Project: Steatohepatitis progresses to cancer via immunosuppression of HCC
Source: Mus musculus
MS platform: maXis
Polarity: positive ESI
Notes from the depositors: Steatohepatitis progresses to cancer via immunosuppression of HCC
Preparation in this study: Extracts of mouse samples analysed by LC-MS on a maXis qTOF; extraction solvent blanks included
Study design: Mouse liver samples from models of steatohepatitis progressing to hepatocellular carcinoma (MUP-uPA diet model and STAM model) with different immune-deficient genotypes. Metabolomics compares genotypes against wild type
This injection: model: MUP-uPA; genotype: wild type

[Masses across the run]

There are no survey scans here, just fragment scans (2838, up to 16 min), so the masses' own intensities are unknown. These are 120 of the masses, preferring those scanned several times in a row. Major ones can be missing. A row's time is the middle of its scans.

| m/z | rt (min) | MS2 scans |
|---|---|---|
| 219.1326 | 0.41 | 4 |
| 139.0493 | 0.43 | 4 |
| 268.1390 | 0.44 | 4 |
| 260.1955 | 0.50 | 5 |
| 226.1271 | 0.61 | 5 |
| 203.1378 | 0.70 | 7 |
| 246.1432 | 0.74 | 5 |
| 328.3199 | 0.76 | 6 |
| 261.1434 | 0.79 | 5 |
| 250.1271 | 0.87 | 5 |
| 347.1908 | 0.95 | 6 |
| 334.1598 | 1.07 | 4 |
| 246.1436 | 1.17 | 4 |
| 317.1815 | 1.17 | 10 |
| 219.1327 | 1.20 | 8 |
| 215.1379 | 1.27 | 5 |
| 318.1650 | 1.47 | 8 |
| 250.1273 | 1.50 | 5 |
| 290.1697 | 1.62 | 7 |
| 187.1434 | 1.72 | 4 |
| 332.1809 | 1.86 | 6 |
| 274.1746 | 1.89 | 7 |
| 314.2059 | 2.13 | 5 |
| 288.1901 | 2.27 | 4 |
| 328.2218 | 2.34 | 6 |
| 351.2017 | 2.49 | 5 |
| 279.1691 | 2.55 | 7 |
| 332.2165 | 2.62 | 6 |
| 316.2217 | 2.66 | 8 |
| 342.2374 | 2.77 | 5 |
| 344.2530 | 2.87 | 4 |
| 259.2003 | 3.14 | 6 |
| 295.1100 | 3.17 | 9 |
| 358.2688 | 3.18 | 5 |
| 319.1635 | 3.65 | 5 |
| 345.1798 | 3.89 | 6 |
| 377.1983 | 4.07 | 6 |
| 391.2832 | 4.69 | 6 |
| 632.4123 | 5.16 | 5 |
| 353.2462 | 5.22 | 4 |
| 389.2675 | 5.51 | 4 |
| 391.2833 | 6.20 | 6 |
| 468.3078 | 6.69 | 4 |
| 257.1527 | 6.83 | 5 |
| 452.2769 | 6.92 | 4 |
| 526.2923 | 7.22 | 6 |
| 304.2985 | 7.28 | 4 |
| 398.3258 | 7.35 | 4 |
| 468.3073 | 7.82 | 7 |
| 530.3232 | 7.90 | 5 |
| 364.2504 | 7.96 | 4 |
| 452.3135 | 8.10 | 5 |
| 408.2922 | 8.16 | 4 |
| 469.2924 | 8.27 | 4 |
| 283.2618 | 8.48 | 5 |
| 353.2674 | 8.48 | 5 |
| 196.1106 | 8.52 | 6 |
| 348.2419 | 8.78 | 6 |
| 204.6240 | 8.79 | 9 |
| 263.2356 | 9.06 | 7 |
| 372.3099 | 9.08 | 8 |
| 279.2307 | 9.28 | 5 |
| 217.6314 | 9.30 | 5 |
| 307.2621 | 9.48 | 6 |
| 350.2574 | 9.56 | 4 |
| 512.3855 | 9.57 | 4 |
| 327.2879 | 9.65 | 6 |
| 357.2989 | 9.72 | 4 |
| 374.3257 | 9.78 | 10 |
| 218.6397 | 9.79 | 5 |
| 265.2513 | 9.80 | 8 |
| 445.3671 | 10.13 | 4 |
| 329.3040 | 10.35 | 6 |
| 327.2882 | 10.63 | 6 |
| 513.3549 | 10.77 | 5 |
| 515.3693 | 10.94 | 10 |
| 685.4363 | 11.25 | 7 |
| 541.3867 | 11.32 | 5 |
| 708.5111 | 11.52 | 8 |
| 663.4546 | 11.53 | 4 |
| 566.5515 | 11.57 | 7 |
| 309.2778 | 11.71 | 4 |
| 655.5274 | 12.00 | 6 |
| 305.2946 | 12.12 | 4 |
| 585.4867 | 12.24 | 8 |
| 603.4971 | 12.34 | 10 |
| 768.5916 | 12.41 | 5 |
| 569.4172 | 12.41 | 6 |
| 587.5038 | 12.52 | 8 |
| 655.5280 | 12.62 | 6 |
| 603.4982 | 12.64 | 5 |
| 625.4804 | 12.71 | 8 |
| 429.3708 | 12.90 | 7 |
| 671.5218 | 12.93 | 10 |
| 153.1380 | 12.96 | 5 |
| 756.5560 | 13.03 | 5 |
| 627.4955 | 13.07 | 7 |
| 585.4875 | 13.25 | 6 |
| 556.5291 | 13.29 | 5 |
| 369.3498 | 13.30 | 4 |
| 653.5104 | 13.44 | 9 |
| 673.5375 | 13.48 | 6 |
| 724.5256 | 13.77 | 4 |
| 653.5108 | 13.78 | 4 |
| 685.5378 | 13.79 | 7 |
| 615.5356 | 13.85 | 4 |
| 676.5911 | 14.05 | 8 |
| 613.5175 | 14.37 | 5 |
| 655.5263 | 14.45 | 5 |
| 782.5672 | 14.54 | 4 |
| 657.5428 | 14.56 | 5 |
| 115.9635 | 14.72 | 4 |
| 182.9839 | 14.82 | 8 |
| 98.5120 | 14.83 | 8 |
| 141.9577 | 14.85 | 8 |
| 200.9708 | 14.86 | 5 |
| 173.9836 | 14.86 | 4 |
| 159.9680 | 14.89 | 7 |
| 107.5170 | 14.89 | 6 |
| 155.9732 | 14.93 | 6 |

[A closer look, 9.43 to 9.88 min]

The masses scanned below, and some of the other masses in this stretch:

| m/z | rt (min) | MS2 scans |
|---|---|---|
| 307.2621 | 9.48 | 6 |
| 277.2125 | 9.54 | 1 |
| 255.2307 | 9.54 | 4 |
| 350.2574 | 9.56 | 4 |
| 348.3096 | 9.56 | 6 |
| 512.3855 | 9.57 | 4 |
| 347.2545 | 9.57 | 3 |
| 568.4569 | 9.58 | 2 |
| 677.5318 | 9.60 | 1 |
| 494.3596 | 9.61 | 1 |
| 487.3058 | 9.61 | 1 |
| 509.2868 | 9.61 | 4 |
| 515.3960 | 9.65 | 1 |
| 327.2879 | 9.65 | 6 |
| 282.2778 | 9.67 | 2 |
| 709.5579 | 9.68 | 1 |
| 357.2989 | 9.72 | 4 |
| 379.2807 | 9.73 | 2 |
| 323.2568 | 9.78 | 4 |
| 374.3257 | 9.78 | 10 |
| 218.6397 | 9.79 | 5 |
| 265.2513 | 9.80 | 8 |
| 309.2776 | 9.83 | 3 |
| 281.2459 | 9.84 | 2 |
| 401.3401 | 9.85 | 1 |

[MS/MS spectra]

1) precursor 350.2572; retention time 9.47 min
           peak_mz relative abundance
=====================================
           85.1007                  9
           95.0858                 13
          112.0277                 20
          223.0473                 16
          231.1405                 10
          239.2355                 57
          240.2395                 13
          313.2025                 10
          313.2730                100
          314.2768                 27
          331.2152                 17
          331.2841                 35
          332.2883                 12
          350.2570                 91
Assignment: By mass alone: 95.0858 C7H11+, 85.1007 C6H13+. No formula scored well. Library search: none.

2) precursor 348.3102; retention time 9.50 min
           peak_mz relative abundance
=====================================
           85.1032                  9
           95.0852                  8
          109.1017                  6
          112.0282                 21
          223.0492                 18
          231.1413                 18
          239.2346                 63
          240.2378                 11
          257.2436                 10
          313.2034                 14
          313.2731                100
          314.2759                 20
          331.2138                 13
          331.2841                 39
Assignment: A weak lead: MG 16:0, C19H38O4, [M+NH4]+. Confidence 0.50.
Assigned peaks:
  331.2841 = C19H39O4+ loss of NH3
  313.2731 = C19H37O3+ loss of H2O + NH3
  239.2346 = C16H31O+
  109.1017 = C8H13+
  95.0852 = C7H11+

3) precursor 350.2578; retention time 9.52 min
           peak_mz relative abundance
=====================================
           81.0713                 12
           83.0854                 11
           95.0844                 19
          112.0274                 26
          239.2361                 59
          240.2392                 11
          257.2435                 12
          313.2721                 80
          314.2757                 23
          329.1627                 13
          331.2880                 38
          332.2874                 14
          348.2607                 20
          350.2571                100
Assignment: By mass alone: 83.0854 C6H11+. No formula scored well. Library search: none.

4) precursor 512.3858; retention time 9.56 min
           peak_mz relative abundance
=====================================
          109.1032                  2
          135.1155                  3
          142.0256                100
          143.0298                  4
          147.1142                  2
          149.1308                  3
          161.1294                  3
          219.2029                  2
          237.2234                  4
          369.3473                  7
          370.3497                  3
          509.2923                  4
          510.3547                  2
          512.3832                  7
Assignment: Likely formula C29H54NO4P ([M+H]+, ion C29H55NO4P+). Confidence 0.79. Likely class: Steroids and steroid derivatives.
Ranked candidates for C29H54NO4P [M+H]+:
  CC(C)CCCC(C)C1CCC2C3CCC4CC(OP(=O)(O)OCCN)CCC4(C)C3CCC12C (in silico): 0.16
  none of these: 0.84
Assigned peaks:
  512.3832 = precursor
  369.3473 = C27H45+
  142.0256 = C2H9NO4P+

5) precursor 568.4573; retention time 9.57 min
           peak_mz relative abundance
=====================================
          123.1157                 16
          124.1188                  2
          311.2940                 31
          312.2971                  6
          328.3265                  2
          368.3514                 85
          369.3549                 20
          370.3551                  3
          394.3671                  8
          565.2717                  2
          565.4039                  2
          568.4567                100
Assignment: Likely formula C33H61NO6 ([M+H]+, ion C33H62NO6+). Confidence 0.88.
Ranked candidates for C33H61NO6 [M+H]+:
  CCCCCCCCCCCCCCCCCC(=O)OCCN1C(C)(C)CC(OC(=O)CCC(=O)O)CC1(C)C (in silico): 0.22
  none of these: 0.78
Assigned peaks:
  568.4567 = precursor
  394.3671 = C25H48NO2+
  368.3514 = C23H46NO2+
  311.2940 = C20H39O2+
  123.1157 = C9H15+

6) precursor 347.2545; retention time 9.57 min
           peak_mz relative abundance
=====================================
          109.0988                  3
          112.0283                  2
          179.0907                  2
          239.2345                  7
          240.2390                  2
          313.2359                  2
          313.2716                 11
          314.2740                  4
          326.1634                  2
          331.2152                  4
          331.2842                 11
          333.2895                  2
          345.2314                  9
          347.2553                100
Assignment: Ion formula probably C22H35O3+. This ion alone may not settle the call.

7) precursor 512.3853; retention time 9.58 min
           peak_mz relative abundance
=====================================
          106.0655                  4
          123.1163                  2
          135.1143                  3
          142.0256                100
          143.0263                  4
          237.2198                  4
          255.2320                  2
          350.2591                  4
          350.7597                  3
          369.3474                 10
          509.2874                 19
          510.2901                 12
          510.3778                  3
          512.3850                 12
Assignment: Likely formula C29H54NO4P ([M+H]+, ion C29H55NO4P+). Confidence 0.76. Likely class: Steroids and steroid derivatives. A better scan would help confirm this.
Ranked candidates for C29H54NO4P [M+H]+:
  CC(C)CCCC(C)C1CCC2C3CCC4CC(OP(=O)(O)OCCN)CCC4(C)C3CCC12C (in silico): 0.12
  none of these: 0.88
Assigned peaks:
  512.3850 = precursor
  369.3474 = C27H45+
  142.0256 = C2H9NO4P+
  106.0655 = C7H8N+

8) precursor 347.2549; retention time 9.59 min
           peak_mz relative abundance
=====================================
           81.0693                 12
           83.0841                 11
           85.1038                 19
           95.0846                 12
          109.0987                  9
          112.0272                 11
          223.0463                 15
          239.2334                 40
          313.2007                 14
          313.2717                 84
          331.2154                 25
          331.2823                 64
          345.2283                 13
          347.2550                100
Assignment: Ion formula probably C22H35O3+. This ion alone may not settle the call. Some main peaks are unassigned, so the spectrum may be mixed.

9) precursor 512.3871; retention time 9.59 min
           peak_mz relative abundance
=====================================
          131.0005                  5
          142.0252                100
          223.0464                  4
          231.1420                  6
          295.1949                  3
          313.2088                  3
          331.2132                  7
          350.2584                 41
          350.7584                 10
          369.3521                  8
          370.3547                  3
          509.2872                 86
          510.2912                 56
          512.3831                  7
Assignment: Ion formula probably C29H55NO4P+. A better scan would help confirm this. Some main peaks are unassigned, so the spectrum may be mixed.

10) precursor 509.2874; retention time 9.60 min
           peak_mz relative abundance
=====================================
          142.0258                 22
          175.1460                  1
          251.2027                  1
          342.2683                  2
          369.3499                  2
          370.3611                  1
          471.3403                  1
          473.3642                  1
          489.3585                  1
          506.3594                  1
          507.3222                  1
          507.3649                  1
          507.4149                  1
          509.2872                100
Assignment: Ion formula probably C29H42NaO6+. A better scan would help confirm this. Confidence 0.84.

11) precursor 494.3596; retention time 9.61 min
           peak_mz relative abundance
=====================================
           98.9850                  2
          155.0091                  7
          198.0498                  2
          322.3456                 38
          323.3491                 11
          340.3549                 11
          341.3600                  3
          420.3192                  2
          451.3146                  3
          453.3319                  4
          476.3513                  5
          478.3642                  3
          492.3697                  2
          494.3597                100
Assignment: Tentative: LPE O-20:1 (C25H52NO6P, [M+H]+). Class: ether lysophosphatidylethanolamine.
Assigned peaks:
  494.3597 = precursor
  476.3513 = C25H51NO5P+ loss of H2O
  420.3192 = C22H47NO4P+ loss of C3H6O2
  340.3549 = C22H46NO+
  322.3456 = C22H44N+
  155.0091 = C3H8O5P+

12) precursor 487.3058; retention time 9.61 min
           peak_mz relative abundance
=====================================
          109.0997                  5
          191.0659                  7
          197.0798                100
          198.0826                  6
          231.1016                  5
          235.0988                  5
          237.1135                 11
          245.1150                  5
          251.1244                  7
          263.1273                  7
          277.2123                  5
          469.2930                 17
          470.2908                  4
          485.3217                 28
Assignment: Composition C29H43O6+; not identified further. Confidence 0.97.
Assigned peaks:
  469.2930 = C29H41O5+ loss of H2O
  263.1273 = C15H19O4+
  251.1244 = C14H19O4+
  245.1150 = C15H17O3+
  237.1135 = C13H17O4+
  231.1016 = C14H15O3+
  197.0798 = C10H13O4+
  109.0997 = C8H13+

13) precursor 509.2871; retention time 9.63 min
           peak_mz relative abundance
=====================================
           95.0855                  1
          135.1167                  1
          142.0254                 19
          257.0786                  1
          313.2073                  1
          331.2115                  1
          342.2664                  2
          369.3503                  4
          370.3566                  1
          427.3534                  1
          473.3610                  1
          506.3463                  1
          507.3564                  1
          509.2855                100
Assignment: Ion formula probably C29H42NaO6+. A better scan would help confirm this. Confidence 0.84.
Assigned peaks:
  509.2855 = precursor
  331.2115 = C17H31O6+
  135.1167 = C10H15+
  95.0855 = C7H11+

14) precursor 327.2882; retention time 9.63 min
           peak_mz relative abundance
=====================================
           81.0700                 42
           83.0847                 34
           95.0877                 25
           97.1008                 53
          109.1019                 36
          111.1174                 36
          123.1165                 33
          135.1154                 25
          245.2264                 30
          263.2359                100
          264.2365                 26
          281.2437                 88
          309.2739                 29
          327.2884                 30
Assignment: Composition C20H39O3+; not identified further. A better scan would help confirm this. Confidence 0.96.
Assigned peaks:
  327.2884 = precursor
  281.2437 = C18H33O2+ loss of C2H6O
  263.2359 = C18H31O+
  245.2264 = C18H29+
  135.1154 = C10H15+
  123.1165 = C9H15+
  111.1174 = C8H15+
  109.1019 = C8H13+
  97.1008 = C7H13+
  83.0847 = C6H11+
  81.0700 = C6H9+

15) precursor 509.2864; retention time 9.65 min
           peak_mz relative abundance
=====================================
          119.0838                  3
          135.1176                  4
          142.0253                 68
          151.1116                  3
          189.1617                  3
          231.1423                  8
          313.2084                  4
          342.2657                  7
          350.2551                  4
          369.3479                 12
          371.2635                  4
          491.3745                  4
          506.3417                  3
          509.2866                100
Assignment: Ion formula probably C29H42NaO6+. A better scan would help confirm this. Confidence 0.84.
Assigned peaks:
  509.2866 = precursor
  151.1116 = C10H15O+
  135.1176 = C10H15+

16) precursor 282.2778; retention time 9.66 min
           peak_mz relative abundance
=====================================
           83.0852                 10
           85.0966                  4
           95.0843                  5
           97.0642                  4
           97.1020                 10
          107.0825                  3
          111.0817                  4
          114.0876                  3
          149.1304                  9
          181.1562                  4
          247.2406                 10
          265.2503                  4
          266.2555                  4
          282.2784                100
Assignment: Composition C18H36NO+; not identified further. Confidence 0.97.
Assigned peaks:
  282.2784 = precursor
  265.2503 = C18H33O+ loss of NH3
  247.2406 = C18H31+ loss of H2O + NH3
  181.1562 = C12H21O+
  149.1304 = C11H17+
  97.1020 = C7H13+
  97.0642 = C6H9O+
  95.0843 = C7H11+
  83.0852 = C6H11+

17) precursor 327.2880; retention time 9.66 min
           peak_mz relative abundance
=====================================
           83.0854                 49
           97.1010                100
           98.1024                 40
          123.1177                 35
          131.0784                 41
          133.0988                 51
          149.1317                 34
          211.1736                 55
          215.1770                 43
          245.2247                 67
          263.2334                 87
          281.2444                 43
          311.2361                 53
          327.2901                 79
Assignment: Composition C20H39O3+; not identified further.

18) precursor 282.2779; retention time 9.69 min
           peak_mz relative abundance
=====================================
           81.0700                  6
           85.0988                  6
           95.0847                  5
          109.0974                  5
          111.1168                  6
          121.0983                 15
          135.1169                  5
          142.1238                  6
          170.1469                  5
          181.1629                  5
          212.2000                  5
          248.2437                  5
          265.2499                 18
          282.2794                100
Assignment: Composition C18H36NO+; not identified further.

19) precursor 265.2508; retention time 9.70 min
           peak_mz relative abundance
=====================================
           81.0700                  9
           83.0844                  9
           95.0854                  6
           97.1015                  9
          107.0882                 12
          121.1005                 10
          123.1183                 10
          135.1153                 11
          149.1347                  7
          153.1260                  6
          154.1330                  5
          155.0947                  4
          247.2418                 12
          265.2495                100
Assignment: Composition C18H33O+; not identified further. May be an in-source fragment.

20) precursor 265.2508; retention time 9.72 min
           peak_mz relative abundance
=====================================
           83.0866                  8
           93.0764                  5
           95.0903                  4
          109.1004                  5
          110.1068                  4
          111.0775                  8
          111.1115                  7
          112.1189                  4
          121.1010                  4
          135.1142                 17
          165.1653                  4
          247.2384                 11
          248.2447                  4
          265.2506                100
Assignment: Composition C18H33O+; not identified further. May be an in-source fragment.

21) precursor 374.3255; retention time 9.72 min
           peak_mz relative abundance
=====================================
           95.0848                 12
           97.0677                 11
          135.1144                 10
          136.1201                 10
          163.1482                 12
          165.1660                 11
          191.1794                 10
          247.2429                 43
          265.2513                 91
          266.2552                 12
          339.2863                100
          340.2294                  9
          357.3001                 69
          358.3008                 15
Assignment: Probably MG 18:1, C21H40O4, as [M+NH4]+. Confidence 0.89.
Assigned peaks:
  357.3001 = C21H41O4+ loss of NH3
  339.2863 = C21H39O3+ loss of H2O + NH3
  265.2513 = C18H33O+
  247.2429 = C18H31+
  191.1794 = C14H23+
  163.1482 = C12H19+
  95.0848 = C7H11+

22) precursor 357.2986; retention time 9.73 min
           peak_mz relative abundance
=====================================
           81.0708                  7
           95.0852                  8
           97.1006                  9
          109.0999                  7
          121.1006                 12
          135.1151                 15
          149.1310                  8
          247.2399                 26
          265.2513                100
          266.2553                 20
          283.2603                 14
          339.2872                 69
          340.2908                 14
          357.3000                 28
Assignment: Elutes with scan 21, and the two masses fit one molecule, C21H40O4, as [M+NH4]+ there and [M+H]+ here. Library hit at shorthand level: MG 18:1 | C21H40O4 | [M+H]+. Class: monoacylglycerol.
Assigned peaks:
  357.3000 = precursor
  339.2872 = C21H39O3+ loss of H2O
  283.2603 = C18H35O2+ loss of C3H6O2
  265.2513 = C18H33O+ loss of C3H8O3
  247.2399 = C18H31+
  149.1310 = C11H17+
  135.1151 = C10H15+
  121.1006 = C9H13+
  109.0999 = C8H13+
  97.1006 = C7H13+
  95.0852 = C7H11+
  81.0708 = C6H9+

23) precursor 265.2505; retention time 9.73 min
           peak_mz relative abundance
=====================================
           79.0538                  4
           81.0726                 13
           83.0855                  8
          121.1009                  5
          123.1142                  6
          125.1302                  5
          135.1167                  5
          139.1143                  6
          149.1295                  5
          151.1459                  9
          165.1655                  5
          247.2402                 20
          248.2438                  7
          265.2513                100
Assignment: Composition C18H33O+; not identified further. May be an in-source fragment.

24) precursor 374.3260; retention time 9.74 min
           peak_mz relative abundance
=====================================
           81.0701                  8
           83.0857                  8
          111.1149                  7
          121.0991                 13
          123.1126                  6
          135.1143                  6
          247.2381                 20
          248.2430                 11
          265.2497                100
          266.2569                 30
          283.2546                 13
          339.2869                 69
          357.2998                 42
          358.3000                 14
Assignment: Probably MG 18:1, C21H40O4, as [M+NH4]+. Confidence 0.89.
Assigned peaks:
  357.2998 = C21H41O4+ loss of NH3
  339.2869 = C21H39O3+ loss of H2O + NH3
  265.2497 = C18H33O+
  121.0991 = C9H13+
  111.1149 = C8H15+
  83.0857 = C6H11+
  81.0701 = C6H9+

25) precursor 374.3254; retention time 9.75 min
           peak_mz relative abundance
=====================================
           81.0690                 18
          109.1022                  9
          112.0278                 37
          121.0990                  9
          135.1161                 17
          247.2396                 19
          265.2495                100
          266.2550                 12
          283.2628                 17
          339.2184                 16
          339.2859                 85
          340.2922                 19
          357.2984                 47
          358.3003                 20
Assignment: Probably MG 18:1, C21H40O4, as [M+NH4]+. Confidence 0.90.
Assigned peaks:
  357.2984 = C21H41O4+ loss of NH3
  339.2859 = C21H39O3+ loss of H2O + NH3
  283.2628 = C18H35O2+ loss of C3H9NO2
  265.2495 = C18H33O+
  247.2396 = C18H31+
  135.1161 = C10H15+
  109.1022 = C8H13+
  81.0690 = C6H9+

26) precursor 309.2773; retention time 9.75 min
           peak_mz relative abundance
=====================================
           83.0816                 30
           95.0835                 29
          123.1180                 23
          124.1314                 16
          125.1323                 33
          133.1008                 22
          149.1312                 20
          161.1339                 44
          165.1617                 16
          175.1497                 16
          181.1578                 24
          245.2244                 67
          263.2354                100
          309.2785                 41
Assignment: Probably FA 18:2 ethyl ester, C20H36O2, as [M+H]+. Confidence 0.74.
Assigned peaks:
  309.2785 = precursor
  263.2354 = C18H31O+ loss of C2H6O
  245.2244 = C18H29+
  181.1578 = C12H21O+
  165.1617 = C12H21+
  149.1312 = C11H17+
  133.1008 = C10H13+
  125.1323 = C9H17+

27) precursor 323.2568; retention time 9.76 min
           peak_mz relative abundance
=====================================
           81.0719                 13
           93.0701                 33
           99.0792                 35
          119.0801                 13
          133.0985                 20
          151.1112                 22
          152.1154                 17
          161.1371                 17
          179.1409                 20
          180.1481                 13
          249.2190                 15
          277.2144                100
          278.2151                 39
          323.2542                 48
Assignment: Likely formula C20H34O3 ([M+H]+, ion C20H35O3+). Confidence 0.75.
Assigned peaks:
  323.2542 = precursor
  277.2144 = C18H29O2+ loss of C2H6O
  249.2190 = C17H29O+ loss of C3H6O2
  179.1409 = C12H19O+
  151.1112 = C10H15O+
  99.0792 = C6H11O+
  93.0701 = C7H9+

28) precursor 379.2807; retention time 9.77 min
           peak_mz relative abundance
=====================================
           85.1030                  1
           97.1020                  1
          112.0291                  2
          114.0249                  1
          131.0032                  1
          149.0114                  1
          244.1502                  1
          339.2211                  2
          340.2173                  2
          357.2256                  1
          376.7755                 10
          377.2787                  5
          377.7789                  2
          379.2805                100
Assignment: Comes out with scan 21, and the two masses fit one molecule, C21H40O4, as [M+NH4]+ there and [M+Na]+ here. The ion is then C21H40NaO4+.

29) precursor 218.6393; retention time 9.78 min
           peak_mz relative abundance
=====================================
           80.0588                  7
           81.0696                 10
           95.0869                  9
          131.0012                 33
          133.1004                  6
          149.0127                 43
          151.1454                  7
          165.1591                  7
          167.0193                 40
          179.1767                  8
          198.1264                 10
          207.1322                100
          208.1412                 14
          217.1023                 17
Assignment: No formula scored well. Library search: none.

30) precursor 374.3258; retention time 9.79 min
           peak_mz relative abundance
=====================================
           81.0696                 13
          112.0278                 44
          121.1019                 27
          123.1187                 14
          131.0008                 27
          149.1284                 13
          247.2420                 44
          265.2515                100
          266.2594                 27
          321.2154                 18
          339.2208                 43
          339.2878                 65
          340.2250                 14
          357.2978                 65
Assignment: Probably MG 18:1, C21H40O4, as [M+NH4]+. Confidence 0.89.
Assigned peaks:
  357.2978 = C21H41O4+ loss of NH3
  339.2878 = C21H39O3+ loss of H2O + NH3
  265.2515 = C18H33O+
  247.2420 = C18H31+
  121.1019 = C9H13+
  81.0696 = C6H9+

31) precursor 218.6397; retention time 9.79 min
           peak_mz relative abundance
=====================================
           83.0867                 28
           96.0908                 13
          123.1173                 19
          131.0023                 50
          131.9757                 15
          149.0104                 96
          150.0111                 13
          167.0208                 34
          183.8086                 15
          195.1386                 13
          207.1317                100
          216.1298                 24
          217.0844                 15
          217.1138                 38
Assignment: No formula scored well. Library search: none.

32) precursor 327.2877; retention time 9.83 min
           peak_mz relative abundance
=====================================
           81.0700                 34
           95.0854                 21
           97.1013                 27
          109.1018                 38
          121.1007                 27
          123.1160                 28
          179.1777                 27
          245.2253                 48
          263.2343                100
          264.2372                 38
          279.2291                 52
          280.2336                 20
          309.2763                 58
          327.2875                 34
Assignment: Composition C20H39O3+; not identified further. Confidence 1.00. Likely class: Fatty Acyls.
Assigned peaks:
  327.2875 = precursor
  309.2763 = C20H37O2+ loss of H2O
  279.2291 = C18H31O2+
  263.2343 = C18H31O+
  245.2253 = C18H29+
  179.1777 = C13H23+
  123.1160 = C9H15+
  121.1007 = C9H13+
  109.1018 = C8H13+
  97.1013 = C7H13+
  95.0854 = C7H11+
  81.0700 = C6H9+

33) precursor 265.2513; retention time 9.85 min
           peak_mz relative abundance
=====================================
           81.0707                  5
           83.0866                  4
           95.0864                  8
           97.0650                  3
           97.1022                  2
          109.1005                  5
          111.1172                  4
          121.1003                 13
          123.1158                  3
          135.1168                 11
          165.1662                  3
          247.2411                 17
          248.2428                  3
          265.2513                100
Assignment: Composition C18H33O+; not identified further. May be an in-source fragment. Confidence 1.00.
Assigned peaks:
  265.2513 = precursor
  247.2411 = C18H31+ loss of H2O
  135.1168 = C10H15+
  123.1158 = C9H15+
  121.1003 = C9H13+
  111.1172 = C8H15+
  109.1005 = C8H13+
  97.1022 = C7H13+
  97.0650 = C6H9O+
  95.0864 = C7H11+
  83.0866 = C6H11+
  81.0707 = C6H9+

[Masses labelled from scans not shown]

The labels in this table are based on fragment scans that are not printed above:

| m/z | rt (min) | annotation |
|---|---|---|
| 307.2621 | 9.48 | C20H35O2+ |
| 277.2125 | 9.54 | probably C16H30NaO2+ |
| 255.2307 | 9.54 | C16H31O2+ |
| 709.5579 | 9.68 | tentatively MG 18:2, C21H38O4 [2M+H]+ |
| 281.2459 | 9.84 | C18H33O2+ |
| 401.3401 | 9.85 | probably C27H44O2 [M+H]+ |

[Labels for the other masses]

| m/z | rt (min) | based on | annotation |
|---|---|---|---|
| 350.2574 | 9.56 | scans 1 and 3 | unlabelled |
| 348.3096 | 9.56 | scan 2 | tentatively MG 16:0, C19H38O4 [M+NH4]+ |
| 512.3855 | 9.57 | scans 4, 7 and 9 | probably C29H54NO4P [M+H]+ |
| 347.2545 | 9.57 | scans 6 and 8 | tentatively C22H35O3+ |
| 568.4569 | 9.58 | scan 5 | probably C33H61NO6 [M+H]+ |
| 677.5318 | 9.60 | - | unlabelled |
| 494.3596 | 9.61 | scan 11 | tentatively LPE O-20:1 or an isomer, C25H52NO6P [M+H]+ |
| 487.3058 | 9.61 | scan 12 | C29H43O6+ |
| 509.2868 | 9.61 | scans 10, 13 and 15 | tentatively C29H42NaO6+ |
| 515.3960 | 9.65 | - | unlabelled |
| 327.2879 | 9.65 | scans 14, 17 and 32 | probably C20H39O3+ |
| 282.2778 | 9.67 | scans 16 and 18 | C18H36NO+ |
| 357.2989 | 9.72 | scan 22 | putatively MG 18:1, C21H40O4 [M+H]+ |
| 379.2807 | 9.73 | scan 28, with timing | probably [M+Na]+ of the molecule that gives 357.2989 (putatively MG 18:1) |
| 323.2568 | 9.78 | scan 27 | probably C20H34O3 [M+H]+ |
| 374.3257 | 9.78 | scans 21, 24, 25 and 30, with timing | probably [M+NH4]+ of the molecule that gives 357.2989 (putatively MG 18:1) |
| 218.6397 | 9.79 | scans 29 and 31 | unlabelled |
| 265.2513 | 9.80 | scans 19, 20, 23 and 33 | probably C18H33O+ |
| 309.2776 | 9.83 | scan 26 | likely FA 18:2 ethyl ester, C20H36O2 [M+H]+ |

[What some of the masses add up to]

- At 9.72 min, 3 masses probably come from one molecule, putatively MG 18:1 (C21H40O4): 357.2989 [M+H]+, 379.2807 [M+Na]+ and 374.3257 [M+NH4]+.